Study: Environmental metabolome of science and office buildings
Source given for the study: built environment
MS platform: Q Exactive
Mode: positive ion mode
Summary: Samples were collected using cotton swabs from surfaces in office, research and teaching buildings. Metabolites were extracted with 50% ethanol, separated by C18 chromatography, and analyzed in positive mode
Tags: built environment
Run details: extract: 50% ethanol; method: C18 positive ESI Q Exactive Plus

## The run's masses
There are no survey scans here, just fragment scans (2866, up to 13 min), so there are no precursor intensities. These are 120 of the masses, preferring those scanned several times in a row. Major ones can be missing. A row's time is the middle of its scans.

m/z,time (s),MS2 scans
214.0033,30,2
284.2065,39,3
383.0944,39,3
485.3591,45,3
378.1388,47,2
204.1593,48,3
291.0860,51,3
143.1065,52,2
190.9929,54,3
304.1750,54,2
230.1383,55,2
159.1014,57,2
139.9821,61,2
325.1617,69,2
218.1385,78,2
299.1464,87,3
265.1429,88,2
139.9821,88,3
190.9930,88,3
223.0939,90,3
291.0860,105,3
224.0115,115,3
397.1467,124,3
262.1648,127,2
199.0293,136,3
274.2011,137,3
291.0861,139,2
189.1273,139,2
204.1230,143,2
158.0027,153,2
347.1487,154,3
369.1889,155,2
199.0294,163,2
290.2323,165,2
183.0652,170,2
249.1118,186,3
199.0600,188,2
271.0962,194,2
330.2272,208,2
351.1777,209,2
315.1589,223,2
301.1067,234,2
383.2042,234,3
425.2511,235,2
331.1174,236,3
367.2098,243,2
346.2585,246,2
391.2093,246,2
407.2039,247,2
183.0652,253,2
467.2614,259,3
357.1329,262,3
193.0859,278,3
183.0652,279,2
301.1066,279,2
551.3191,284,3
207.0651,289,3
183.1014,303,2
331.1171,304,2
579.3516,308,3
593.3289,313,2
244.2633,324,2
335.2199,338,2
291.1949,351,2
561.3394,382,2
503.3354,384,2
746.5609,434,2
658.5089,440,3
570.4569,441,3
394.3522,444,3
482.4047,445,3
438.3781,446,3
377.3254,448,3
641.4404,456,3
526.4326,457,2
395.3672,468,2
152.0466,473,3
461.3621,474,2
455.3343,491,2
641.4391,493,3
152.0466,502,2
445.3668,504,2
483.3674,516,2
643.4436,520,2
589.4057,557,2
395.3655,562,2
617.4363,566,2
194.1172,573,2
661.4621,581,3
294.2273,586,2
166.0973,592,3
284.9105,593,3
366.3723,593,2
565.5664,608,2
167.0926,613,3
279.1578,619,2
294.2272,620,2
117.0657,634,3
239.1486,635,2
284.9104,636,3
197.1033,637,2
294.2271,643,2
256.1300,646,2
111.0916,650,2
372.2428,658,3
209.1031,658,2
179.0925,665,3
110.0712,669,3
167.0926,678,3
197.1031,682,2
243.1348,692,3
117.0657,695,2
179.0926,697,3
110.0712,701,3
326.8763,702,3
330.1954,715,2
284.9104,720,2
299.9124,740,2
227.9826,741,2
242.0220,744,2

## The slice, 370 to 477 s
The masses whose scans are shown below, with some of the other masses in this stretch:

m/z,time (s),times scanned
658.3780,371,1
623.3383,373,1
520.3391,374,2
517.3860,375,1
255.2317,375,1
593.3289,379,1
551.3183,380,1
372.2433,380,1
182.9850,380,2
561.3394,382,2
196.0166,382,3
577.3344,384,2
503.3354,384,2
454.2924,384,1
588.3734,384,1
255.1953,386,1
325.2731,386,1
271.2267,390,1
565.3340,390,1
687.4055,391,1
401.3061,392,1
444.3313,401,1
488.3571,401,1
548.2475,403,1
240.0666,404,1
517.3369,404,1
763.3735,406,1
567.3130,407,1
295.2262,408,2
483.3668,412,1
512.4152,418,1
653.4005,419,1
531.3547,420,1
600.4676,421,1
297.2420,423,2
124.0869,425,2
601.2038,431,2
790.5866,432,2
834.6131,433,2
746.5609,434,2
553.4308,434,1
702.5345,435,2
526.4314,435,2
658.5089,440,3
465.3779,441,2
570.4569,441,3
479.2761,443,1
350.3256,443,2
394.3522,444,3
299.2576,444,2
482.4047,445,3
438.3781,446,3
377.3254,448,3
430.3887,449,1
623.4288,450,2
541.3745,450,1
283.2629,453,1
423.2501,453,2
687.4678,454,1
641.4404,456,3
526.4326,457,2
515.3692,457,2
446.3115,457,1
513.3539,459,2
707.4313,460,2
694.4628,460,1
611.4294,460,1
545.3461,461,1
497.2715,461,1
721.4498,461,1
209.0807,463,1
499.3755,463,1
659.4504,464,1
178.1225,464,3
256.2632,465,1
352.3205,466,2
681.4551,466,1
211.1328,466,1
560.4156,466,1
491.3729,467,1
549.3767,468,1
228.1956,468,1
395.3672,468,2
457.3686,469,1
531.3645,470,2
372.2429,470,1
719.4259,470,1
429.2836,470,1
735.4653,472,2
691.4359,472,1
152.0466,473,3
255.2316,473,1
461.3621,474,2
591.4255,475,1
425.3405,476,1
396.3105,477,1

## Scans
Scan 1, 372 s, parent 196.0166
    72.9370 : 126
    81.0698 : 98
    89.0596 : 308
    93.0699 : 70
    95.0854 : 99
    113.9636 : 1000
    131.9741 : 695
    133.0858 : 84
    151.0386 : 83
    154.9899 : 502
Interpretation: Likely iron adduct ion: FeC6H10N3O+. Confidence 0.60.

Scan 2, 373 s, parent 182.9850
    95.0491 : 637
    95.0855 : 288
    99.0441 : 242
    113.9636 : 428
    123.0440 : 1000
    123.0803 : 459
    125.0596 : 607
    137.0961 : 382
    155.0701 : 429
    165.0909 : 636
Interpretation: Likely inorganic or metal-containing ion. This scan alone may not settle the call. Confidence 0.78.

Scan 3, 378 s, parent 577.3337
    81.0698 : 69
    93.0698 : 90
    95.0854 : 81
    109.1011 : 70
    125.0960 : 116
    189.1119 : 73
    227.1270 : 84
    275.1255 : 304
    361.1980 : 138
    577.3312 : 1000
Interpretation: Ion C30H50NaO9+, likely [M+Na]+ of C30H50O9; structure open. This scan alone may not settle the call. Confidence 0.71.
Assigned peaks:
  81.0698: C6H9+
  93.0698: C7H9+
  95.0854: C7H11+
  109.1011: C8H13+
  189.1119: C9H17O4+
  227.1270: C12H19O4+
  275.1255: C14H20NaO4+
  361.1980: C19H30NaO5+
  577.3312: C30H50NaO9+ precursor

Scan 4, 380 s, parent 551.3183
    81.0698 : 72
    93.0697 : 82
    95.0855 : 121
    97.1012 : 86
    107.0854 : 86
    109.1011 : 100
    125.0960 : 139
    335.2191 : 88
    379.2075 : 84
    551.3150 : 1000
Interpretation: Low-mass fragments fit 109.1011 C8H13+, 107.0854 C8H11+, 97.1012 C7H13+, 95.0855 C7H11+, 93.0697 C7H9+, 81.0698 C6H9+. Ranked ion formulas (unconfirmed): C28H48NaO9+ 0.33. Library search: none.

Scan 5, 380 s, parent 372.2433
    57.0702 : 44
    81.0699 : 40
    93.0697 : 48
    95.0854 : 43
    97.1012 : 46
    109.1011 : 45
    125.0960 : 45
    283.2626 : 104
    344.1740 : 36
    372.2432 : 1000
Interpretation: Low-mass fragments fit 109.1011 C8H13+, 97.1012 C7H13+, 95.0854 C7H11+, 93.0697 C7H9+, 81.0699 C6H9+, 57.0702 C4H9+. No formula scored well. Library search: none.

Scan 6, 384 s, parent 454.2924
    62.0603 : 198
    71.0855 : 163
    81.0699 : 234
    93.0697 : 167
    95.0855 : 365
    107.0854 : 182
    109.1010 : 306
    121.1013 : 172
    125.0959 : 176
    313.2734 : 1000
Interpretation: Level 3: LPE 16:0 | C21H44NO7P | [M+H]+. Branching and the place of the chain on the backbone are not determined.
Assigned peaks:
  62.0603: C2H8NO+
  71.0855: C5H11+
  81.0699: C6H9+
  93.0697: C7H9+
  95.0855: C7H11+
  107.0854: C8H11+
  109.1010: C8H13+
  313.2734: C19H37O3+

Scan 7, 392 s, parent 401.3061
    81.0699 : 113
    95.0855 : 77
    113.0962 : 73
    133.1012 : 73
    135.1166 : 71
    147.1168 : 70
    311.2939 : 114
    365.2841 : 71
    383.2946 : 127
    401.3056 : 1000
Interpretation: Ion formula probably C26H41O3+. Confidence 0.88.
Assigned peaks:
  81.0699: C6H9+
  95.0855: C7H11+
  113.0962: C7H13O+
  133.1012: C10H13+
  135.1166: C10H15+
  147.1168: C11H15+
  365.2841: C26H37O+ (loss of 2 H2O)
  383.2946: C26H39O2+ (loss of H2O)
  401.3056: C26H41O3+ precursor
Ranked candidates for C26H40O3 [M+H]+:
  Inecalcitol, CC(CC#CC(C)(C)O)C1CCC2C(=CC=C3CC(O)CC(O)C3)CCCC21C, p=0.21
  CCC(=O)CCC(C)C1CCC2C3C(=O)C=C4CC(O)CCC4(C)C3CCC12C (in silico), p=0.05
  CC(=O)C(C)CC(C)C1CCC2C3C(=O)CC4CC(=O)CCC4(C)C3CCC12C, p=0.05
  CC=C1C(=O)C2C(CCC3(C)C(C(C)CCC=O)CCC23)C2(C)CCC(O)CC12, p=0.04
  something else, p=0.65

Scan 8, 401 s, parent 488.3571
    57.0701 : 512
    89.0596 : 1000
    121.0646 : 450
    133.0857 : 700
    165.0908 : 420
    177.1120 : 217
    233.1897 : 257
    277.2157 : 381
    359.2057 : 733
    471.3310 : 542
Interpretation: Ion formula C26H50NO7+; adduct and structure open. Confidence 1.00. Class: Benzene and substituted derivatives.
Assigned peaks:
  57.0701: C4H9+
  121.0646: C8H9O+
  165.0908: C10H13O2+
  233.1897: C16H25O+
  359.2057: C18H31O7+
  471.3310: C26H47O7+ (loss of NH3)

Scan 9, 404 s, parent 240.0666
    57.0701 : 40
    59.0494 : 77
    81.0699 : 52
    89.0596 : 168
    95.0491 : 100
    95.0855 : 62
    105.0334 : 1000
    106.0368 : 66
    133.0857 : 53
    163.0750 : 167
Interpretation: Low-mass fragments fit 89.0596 C4H9O2+, 59.0494 C3H7O+. Possible markers: 89.0596 (polyethylene glycol unit). No formula scored well. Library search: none.

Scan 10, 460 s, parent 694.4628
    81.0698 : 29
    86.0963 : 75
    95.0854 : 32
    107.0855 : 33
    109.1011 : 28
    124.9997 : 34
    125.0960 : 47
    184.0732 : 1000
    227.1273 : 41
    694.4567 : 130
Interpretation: Ion formula C35H69NO10P+; adduct and structure open. Confidence 0.99. Class: Glycerophospholipids.
Assigned peaks:
  86.0963: C5H12N+
  184.0732: C5H15NO4P+
  227.1273: C12H19O4+
  694.4567: C35H69NO10P+ precursor

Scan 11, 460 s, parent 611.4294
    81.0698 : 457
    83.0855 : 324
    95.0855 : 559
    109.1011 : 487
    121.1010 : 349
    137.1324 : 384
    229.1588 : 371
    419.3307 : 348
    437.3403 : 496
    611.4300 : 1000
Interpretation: Ion formula C38H59O6+; adduct and structure open. Confidence 0.93.
Assigned peaks:
  81.0698: C6H9+
  83.0855: C6H11+
  95.0855: C7H11+
  109.1011: C8H13+
  137.1324: C10H17+
  229.1588: C16H21O+
  419.3307: C30H43O+
  437.3403: C30H45O2+
  611.4300: C38H59O6+ precursor

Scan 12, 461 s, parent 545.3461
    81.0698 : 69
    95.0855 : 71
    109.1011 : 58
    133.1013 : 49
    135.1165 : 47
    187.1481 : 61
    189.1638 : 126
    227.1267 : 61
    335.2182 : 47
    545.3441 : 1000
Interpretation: Ion C30H50NaO7+, likely [M+Na]+ of C30H50O7; structure open. Confidence 0.75.
Assigned peaks:
  81.0698: C6H9+
  95.0855: C7H11+
  109.1011: C8H13+
  133.1013: C10H13+
  135.1165: C10H15+
  187.1481: C14H19+
  189.1638: C14H21+
  227.1267: C12H19O4+
  335.2182: C18H32NaO4+
  545.3441: C30H50NaO7+ precursor

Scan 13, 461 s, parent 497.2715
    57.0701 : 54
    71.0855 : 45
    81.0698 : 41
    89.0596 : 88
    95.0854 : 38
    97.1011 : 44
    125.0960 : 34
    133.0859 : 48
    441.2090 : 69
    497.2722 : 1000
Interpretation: Ion C24H42NaO9+, likely [M+Na]+ of C24H42O9; structure open. This scan alone may not settle the call. Confidence 0.86.
Assigned peaks:
  57.0701: C4H9+
  71.0855: C5H11+
  81.0698: C6H9+
  89.0596: C4H9O2+
  95.0854: C7H11+
  97.1011: C7H13+
  133.0859: C6H13O3+
  441.2090: C20H34NaO9+ (loss of C4H8)
  497.2722: C24H42NaO9+ precursor

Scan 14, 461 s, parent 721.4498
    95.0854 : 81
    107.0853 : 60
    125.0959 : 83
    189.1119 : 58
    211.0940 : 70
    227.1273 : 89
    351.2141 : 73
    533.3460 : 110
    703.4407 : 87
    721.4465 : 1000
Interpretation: Ion formula probably C38H66NaO11+. This ion alone may not settle the call. Confidence 0.73.
Assigned peaks:
  95.0854: C7H11+
  107.0853: C8H11+
  189.1119: C9H17O4+
  211.0940: C9H16NaO4+
  227.1273: C12H19O4+
  351.2141: C18H32NaO5+
  703.4407: C38H64NaO10+ (loss of H2O)
  721.4465: C38H66NaO11+ precursor

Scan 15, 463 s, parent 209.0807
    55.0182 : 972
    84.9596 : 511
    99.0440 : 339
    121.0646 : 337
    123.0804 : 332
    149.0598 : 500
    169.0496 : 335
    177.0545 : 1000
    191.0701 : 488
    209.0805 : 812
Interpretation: Ion formula C11H13O4+; adduct and structure open. Confidence 1.00.
Assigned peaks:
  55.0182: C3H3O+
  99.0440: C5H7O2+
  121.0646: C8H9O+ (loss of C3H4O3)
  123.0804: C8H11O+ (loss of C3H2O3)
  149.0598: C9H9O2+ (loss of C2H4O2)
  169.0496: C8H9O4+ (loss of C3H4)
  177.0545: C10H9O3+ (loss of CH4O)
  191.0701: C11H11O3+ (loss of H2O)
  209.0805: C11H13O4+ precursor

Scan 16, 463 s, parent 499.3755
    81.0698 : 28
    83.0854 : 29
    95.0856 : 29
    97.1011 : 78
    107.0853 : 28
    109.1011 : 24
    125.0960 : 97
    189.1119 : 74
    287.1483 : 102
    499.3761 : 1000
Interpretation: Low-mass fragments fit 109.1011 C8H13+, 107.0853 C8H11+, 97.1011 C7H13+, 95.0856 C7H11+, 83.0854 C6H11+, 81.0698 C6H9+. Ranked ion formulas (unconfirmed): C27H51N2O6+ 0.12. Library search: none.

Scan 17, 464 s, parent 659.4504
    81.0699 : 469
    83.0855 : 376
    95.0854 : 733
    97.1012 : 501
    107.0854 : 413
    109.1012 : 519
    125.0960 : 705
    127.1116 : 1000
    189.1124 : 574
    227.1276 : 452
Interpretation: Ion formula probably C39H63O8+. This ion alone may not settle the call. Confidence 0.84.
Assigned peaks:
  81.0699: C6H9+
  83.0855: C6H11+
  95.0854: C7H11+
  97.1012: C7H13+
  107.0854: C8H11+
  109.1012: C8H13+
  127.1116: C8H15O+
  189.1124: C9H17O4+
  227.1276: C12H19O4+

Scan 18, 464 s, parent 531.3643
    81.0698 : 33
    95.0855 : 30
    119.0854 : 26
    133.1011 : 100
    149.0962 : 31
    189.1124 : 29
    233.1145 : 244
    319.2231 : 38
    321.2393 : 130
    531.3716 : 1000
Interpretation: Low-mass fragments fit 149.0962 C10H13O+, 133.1011 C10H13+, 119.0854 C9H11+, 95.0855 C7H11+, 81.0698 C6H9+. Ranked ion formulas (unconfirmed): C30H52NaO6+ 0.08. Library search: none.

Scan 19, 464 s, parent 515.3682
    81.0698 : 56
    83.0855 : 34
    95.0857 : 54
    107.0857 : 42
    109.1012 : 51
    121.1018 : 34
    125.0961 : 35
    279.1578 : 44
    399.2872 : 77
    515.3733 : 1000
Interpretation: Low-mass fragments fit 109.1012 C8H13+, 107.0857 C8H11+, 95.0857 C7H11+, 83.0855 C6H11+, 81.0698 C6H9+. No formula scored well. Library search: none.

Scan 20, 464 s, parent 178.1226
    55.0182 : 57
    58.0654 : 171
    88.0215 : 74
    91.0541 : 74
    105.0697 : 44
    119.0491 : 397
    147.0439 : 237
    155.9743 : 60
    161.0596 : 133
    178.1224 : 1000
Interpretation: Ion formula C11H16NO+; adduct and structure open. Confidence 0.94.
Assigned peaks:
  55.0182: C3H3O+
  58.0654: C3H8N+
  91.0541: C7H7+ (loss of C4H9NO)
  105.0697: C8H9+ (loss of C3H7NO)
  119.0491: C8H7O+ (loss of C3H9N)
  178.1224: C11H16NO+ precursor
Ranked candidates for C11H16NO [M]+:
  trimethyl(phenacyl)azanium, C[N+](C)(C)CC(=O)c1ccccc1, p=0.29
  (2-formylphenyl)methyl-trimethylazanium, C[N+](C)(C)Cc1ccccc1C=O, p=0.06
  something else, p=0.65

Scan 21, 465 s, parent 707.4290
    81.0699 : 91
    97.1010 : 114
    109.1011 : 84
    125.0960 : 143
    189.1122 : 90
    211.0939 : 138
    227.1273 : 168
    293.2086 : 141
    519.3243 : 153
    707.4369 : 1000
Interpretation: Low-mass fragments fit 109.1011 C8H13+, 97.1010 C7H13+, 81.0699 C6H9+. No formula scored well. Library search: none.

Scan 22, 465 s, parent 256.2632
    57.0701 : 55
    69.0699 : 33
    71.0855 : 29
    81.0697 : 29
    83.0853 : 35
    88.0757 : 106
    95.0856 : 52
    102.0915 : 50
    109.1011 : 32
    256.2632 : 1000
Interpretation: Level 3: C16H33NO | [M+H]+ | Palmitamide or isomer | CCCCCCCCCCCCCCCC(N)=O Chain isomers are possible.
Assigned peaks:
  57.0701: C4H9+
  69.0699: C5H9+
  71.0855: C5H11+
  81.0697: C6H9+
  83.0853: C6H11+
  88.0757: C4H10NO+
  95.0856: C7H11+
  102.0915: C5H12NO+
  109.1011: C8H13+
  256.2632: C16H34NO+ precursor

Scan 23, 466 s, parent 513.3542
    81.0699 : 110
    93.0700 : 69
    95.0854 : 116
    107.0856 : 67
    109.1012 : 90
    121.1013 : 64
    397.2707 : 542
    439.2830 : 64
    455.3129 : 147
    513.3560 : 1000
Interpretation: Ion formula C30H50NaO5+; adduct and structure open. This ion alone may not settle the call. Confidence 0.93.
Assigned peaks:
  81.0699: C6H9+
  93.0700: C7H9+
  95.0854: C7H11+
  107.0856: C8H11+
  109.1012: C8H13+
  397.2707: C24H38NaO3+
  439.2830: C26H40NaO4+ (loss of C4H10O)
  455.3129: C27H44NaO4+ (loss of C3H6O)
  513.3560: C30H50NaO5+ precursor

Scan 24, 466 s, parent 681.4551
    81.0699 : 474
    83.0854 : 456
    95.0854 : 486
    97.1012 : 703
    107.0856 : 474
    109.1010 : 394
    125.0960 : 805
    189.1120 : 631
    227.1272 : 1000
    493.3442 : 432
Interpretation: Ion formula probably C36H66NaO10+. This ion alone may not settle the call. Confidence 0.73.
Assigned peaks:
  81.0699: C6H9+
  83.0854: C6H11+
  95.0854: C7H11+
  97.1012: C7H13+
  107.0856: C8H11+
  109.1010: C8H13+
  189.1120: C9H17O4+
  227.1272: C12H19O4+

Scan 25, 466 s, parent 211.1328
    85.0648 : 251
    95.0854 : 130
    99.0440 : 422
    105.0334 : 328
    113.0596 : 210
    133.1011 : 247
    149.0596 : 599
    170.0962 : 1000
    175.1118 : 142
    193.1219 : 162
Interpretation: Ion C12H19O3+, likely [M+H]+ of C12H18O3; structure open. Confidence 0.93.
Assigned peaks:
  85.0648: C5H9O+
  95.0854: C7H11+
  99.0440: C5H7O2+
  105.0334: C7H5O+
  113.0596: C6H9O2+ (loss of C6H10O)
  133.1011: C10H13+ (loss of C2H6O3)
  149.0596: C9H9O2+
  175.1118: C12H15O+ (loss of 2 H2O)
  193.1219: C12H17O2+ (loss of H2O)

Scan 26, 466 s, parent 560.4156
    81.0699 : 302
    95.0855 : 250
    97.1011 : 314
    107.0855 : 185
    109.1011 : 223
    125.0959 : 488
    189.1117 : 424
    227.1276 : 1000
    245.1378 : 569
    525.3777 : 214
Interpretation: Ion formula probably C30H58NO8+.
Assigned peaks:
  81.0699: C6H9+
  95.0855: C7H11+
  97.1011: C7H13+
  107.0855: C8H11+
  109.1011: C8H13+
  189.1117: C9H17O4+
  227.1276: C12H19O4+
  245.1378: C12H21O5+
  525.3777: C30H53O7+ (loss of H2O + NH3)

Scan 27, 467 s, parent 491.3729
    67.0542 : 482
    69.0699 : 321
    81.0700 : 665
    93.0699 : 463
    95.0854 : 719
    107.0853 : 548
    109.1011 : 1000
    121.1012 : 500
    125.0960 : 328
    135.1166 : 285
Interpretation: Ion formula C30H51O5+; adduct and structure open. Confidence 1.00.
Assigned peaks:
  67.0542: C5H7+
  69.0699: C5H9+
  81.0700: C6H9+
  93.0699: C7H9+
  95.0854: C7H11+
  107.0853: C8H11+
  109.1011: C8H13+
  135.1166: C10H15+

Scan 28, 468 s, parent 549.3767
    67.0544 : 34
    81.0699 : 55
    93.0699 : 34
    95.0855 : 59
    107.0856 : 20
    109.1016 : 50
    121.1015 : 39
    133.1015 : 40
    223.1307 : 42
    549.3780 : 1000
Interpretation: Ion formula probably C24H57N2O9S+. This ion alone may not settle the call. Confidence 0.78.
Assigned peaks:
  67.0544: C5H7+
  81.0699: C6H9+
  93.0699: C7H9+
  95.0855: C7H11+
  107.0856: C8H11+
  109.1016: C8H13+
  133.1015: C10H13+
  549.3780: C24H57N2O9S+ precursor

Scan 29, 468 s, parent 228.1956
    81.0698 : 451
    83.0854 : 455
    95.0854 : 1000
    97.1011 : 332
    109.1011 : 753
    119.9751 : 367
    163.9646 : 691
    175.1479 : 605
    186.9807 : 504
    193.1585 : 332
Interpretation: Ion formula C13H26NO2+; adduct and structure open. Confidence 0.99.
Assigned peaks:
  81.0698: C6H9+
  83.0854: C6H11+
  95.0854: C7H11+
  97.1011: C7H13+
  109.1011: C8H13+
  175.1479: C13H19+ (loss of 2 H2O + NH3)
  193.1585: C13H21O+ (loss of H2O + NH3)

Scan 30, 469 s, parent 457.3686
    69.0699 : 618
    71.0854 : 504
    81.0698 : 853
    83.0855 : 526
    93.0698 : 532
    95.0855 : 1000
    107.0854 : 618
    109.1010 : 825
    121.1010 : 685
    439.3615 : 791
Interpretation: Ion formula C30H49O3+; adduct and structure open. Confidence 0.91.
Assigned peaks:
  69.0699: C5H9+
  71.0854: C5H11+
  81.0698: C6H9+
  83.0855: C6H11+
  93.0698: C7H9+
  95.0855: C7H11+
  107.0854: C8H11+
  109.1010: C8H13+
Ranked candidates for C30H48O3 [M+H]+:
  secaubryenol, C=C(CO)C1CCC2C3(C)CCC(C(C)CCC=C(C)C)C3(C)CCC23CC13CCC(=O)O, p=0.07
  Oleanolic acid, CC1(C)CCC2(C(=O)O)CCC3(C)C(=CCC4C5(C)CCC(O)C(C)(C)C5CCC43C)C2C1, p=0.04
  something else, p=0.89

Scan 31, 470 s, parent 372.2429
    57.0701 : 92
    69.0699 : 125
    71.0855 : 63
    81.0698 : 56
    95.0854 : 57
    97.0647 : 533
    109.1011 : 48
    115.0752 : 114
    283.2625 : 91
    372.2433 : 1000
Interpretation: Low-mass fragments fit 115.0752 C6H11O2+, 109.1011 C8H13+, 97.0647 C6H9O+, 95.0854 C7H11+, 81.0698 C6H9+, 71.0855 C5H11+, 69.0699 C5H9+, 57.0701 C4H9+. No formula scored well. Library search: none.

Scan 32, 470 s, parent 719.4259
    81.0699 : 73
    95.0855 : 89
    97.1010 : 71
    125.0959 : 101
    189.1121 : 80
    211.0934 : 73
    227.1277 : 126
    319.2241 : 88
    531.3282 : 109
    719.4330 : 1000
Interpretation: Low-mass fragments fit 97.1010 C7H13+, 95.0855 C7H11+, 81.0699 C6H9+. No formula scored well. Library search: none.

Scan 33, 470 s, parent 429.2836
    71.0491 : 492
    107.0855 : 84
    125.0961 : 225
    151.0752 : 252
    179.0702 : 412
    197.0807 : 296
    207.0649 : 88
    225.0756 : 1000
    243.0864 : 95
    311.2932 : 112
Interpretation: Ion C23H41O7+, likely [M+H]+ of C23H40O7; structure open. Confidence 0.88.
Assigned peaks:
  71.0491: C4H7O+
  107.0855: C8H11+
  151.0752: C9H11O2+
  179.0702: C10H11O3+
  197.0807: C10H13O4+
  207.0649: C11H11O4+
  225.0756: C11H13O5+
  243.0864: C11H15O6+
  311.2932: C20H39O2+

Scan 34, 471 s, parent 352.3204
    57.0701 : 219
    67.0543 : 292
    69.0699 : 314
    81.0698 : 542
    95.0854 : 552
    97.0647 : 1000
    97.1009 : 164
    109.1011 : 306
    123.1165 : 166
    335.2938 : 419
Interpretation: Level 3: related to FA 22:1 amide, with +O -H2 (+13.9793 Da). (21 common, 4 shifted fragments) Ion C22H42NO2+, neutral C22H41NO2. The scaffold is a hypothesis.
Assigned peaks:
  57.0701: C4H9+
  67.0543: C5H7+
  69.0699: C5H9+
  81.0698: C6H9+
  95.0854: C7H11+
  97.0647: C6H9O+
  97.1009: C7H13+
  109.1011: C8H13+
  123.1165: C9H15+
  335.2938: C22H39O2+ (loss of NH3)

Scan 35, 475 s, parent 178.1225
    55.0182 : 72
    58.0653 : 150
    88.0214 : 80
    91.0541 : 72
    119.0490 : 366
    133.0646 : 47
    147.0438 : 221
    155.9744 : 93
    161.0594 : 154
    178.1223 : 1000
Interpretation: Ion formula C11H16NO+; adduct and structure open. Confidence 0.94.
Assigned peaks:
  55.0182: C3H3O+
  58.0653: C3H8N+
  91.0541: C7H7+ (loss of C4H9NO)
  119.0490: C8H7O+ (loss of C3H9N)
  133.0646: C9H9O+ (loss of C2H7N)
  178.1223: C11H16NO+ precursor
Ranked candidates for C11H16NO [M]+:
  trimethyl(phenacyl)azanium, C[N+](C)(C)CC(=O)c1ccccc1, p=0.29
  (2-formylphenyl)methyl-trimethylazanium, C[N+](C)(C)Cc1ccccc1C=O, p=0.06
  something else, p=0.65

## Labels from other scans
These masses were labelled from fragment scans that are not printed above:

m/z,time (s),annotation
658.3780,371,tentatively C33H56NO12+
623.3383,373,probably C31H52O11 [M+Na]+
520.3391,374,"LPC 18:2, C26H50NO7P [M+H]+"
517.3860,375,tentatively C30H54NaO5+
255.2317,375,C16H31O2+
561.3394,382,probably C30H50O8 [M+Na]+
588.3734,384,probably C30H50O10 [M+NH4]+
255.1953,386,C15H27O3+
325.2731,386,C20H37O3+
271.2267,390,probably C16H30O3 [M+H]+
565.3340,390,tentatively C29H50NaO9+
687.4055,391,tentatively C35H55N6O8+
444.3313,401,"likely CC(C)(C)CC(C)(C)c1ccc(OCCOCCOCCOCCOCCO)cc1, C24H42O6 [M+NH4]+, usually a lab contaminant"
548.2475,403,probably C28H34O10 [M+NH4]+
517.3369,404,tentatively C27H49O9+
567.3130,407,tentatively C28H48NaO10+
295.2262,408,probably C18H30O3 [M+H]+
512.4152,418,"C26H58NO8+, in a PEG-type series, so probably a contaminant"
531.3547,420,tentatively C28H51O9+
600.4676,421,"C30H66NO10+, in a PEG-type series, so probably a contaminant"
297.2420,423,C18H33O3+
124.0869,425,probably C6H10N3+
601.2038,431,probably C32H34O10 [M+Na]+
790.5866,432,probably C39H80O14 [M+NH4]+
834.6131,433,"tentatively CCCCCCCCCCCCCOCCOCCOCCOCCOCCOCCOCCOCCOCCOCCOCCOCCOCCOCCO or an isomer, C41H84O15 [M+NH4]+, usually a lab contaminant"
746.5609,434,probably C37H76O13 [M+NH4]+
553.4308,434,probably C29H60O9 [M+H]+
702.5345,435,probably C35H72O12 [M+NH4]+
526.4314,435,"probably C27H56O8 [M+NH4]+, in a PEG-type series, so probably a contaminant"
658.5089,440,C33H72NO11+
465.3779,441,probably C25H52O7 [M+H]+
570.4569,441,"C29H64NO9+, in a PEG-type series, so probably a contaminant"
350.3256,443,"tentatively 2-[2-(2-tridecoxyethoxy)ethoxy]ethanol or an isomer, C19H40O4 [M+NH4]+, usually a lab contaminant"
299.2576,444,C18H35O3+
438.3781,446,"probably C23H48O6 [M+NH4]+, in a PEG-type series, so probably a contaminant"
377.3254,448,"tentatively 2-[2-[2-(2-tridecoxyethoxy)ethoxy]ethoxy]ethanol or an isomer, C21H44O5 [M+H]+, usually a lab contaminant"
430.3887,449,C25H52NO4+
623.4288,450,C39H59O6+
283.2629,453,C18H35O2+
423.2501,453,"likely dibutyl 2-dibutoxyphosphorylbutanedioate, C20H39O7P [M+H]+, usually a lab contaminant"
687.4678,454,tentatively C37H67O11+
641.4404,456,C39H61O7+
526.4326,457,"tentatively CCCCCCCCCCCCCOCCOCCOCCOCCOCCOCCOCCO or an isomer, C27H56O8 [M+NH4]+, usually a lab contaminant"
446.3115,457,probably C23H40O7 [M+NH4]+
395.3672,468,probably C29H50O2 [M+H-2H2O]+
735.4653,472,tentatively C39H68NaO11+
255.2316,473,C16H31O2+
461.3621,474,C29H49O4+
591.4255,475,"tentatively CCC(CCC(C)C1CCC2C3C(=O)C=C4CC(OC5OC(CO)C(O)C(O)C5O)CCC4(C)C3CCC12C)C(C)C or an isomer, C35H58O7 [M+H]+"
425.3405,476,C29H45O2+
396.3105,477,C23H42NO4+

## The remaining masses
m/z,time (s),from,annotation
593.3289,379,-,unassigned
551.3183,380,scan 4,unassigned
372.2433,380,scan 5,unassigned
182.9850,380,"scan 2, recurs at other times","probably an inorganic or metal-containing ion (perhaps background, or a peak's tail)"
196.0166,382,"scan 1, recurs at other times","probably an iron adduct ion (perhaps background, or a peak's tail)"
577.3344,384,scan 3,probably C30H50O9 [M+Na]+
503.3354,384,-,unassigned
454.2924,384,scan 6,"LPE 16:0, C21H44NO7P [M+H]+"
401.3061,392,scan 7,tentatively C26H41O3+
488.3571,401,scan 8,"C26H50NO7+, in a PEG-type series, so probably a contaminant"
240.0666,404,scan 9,unassigned
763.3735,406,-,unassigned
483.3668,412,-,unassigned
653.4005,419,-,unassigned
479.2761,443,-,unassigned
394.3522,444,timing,"probably [M+NH4]+ of the molecule that gives 377.3254 (C21H44O5), usually a lab contaminant"
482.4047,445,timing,probably [M+NH4]+ of the molecule that gives 465.3779 (C25H52O7)
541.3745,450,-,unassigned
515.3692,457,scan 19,unassigned
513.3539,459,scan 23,probably C30H50NaO5+
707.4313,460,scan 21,unassigned
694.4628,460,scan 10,C35H69NO10P+
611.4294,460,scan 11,C38H59O6+
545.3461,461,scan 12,probably C30H50O7 [M+Na]+
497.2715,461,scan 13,probably C24H42O9 [M+Na]+
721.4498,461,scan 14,tentatively C38H66NaO11+
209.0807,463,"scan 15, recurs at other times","C11H13O4+ (perhaps background, or a peak's tail)"
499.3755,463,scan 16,unassigned
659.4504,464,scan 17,tentatively C39H63O8+
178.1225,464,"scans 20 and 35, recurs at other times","C11H16NO+ (perhaps background, or a peak's tail)"
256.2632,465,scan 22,"tentatively Palmitamide or an isomer, C16H33NO [M+H]+, usually a lab contaminant"
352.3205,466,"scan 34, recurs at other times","C22H42NO2+ (perhaps background, or a peak's tail)"
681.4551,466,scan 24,tentatively C36H66NaO10+
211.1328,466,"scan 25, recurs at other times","probably C12H18O3 [M+H]+ (perhaps background, or a peak's tail)"
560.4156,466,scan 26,tentatively C30H58NO8+
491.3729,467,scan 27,C30H51O5+
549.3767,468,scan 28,tentatively C24H57N2O9S+
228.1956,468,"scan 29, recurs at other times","C13H26NO2+ (perhaps background, or a peak's tail)"
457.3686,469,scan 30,C30H49O3+
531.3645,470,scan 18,unassigned
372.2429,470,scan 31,unassigned
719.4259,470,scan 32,unassigned
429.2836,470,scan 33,probably C23H40O7 [M+H]+
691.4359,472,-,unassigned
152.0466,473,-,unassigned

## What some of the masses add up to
- At 441 s, 2 masses probably come from one molecule, C25H52O7: 465.3779 [M+H]+ and 482.4047 [M+NH4]+.
- At 448 s, 2 masses probably come from one molecule, tentatively 2-[2-[2-(2-tridecoxyethoxy)ethoxy]ethoxy]ethanol or an isomer (C21H44O5), usually a lab contaminant: 377.3254 [M+H]+ and 394.3522 [M+NH4]+.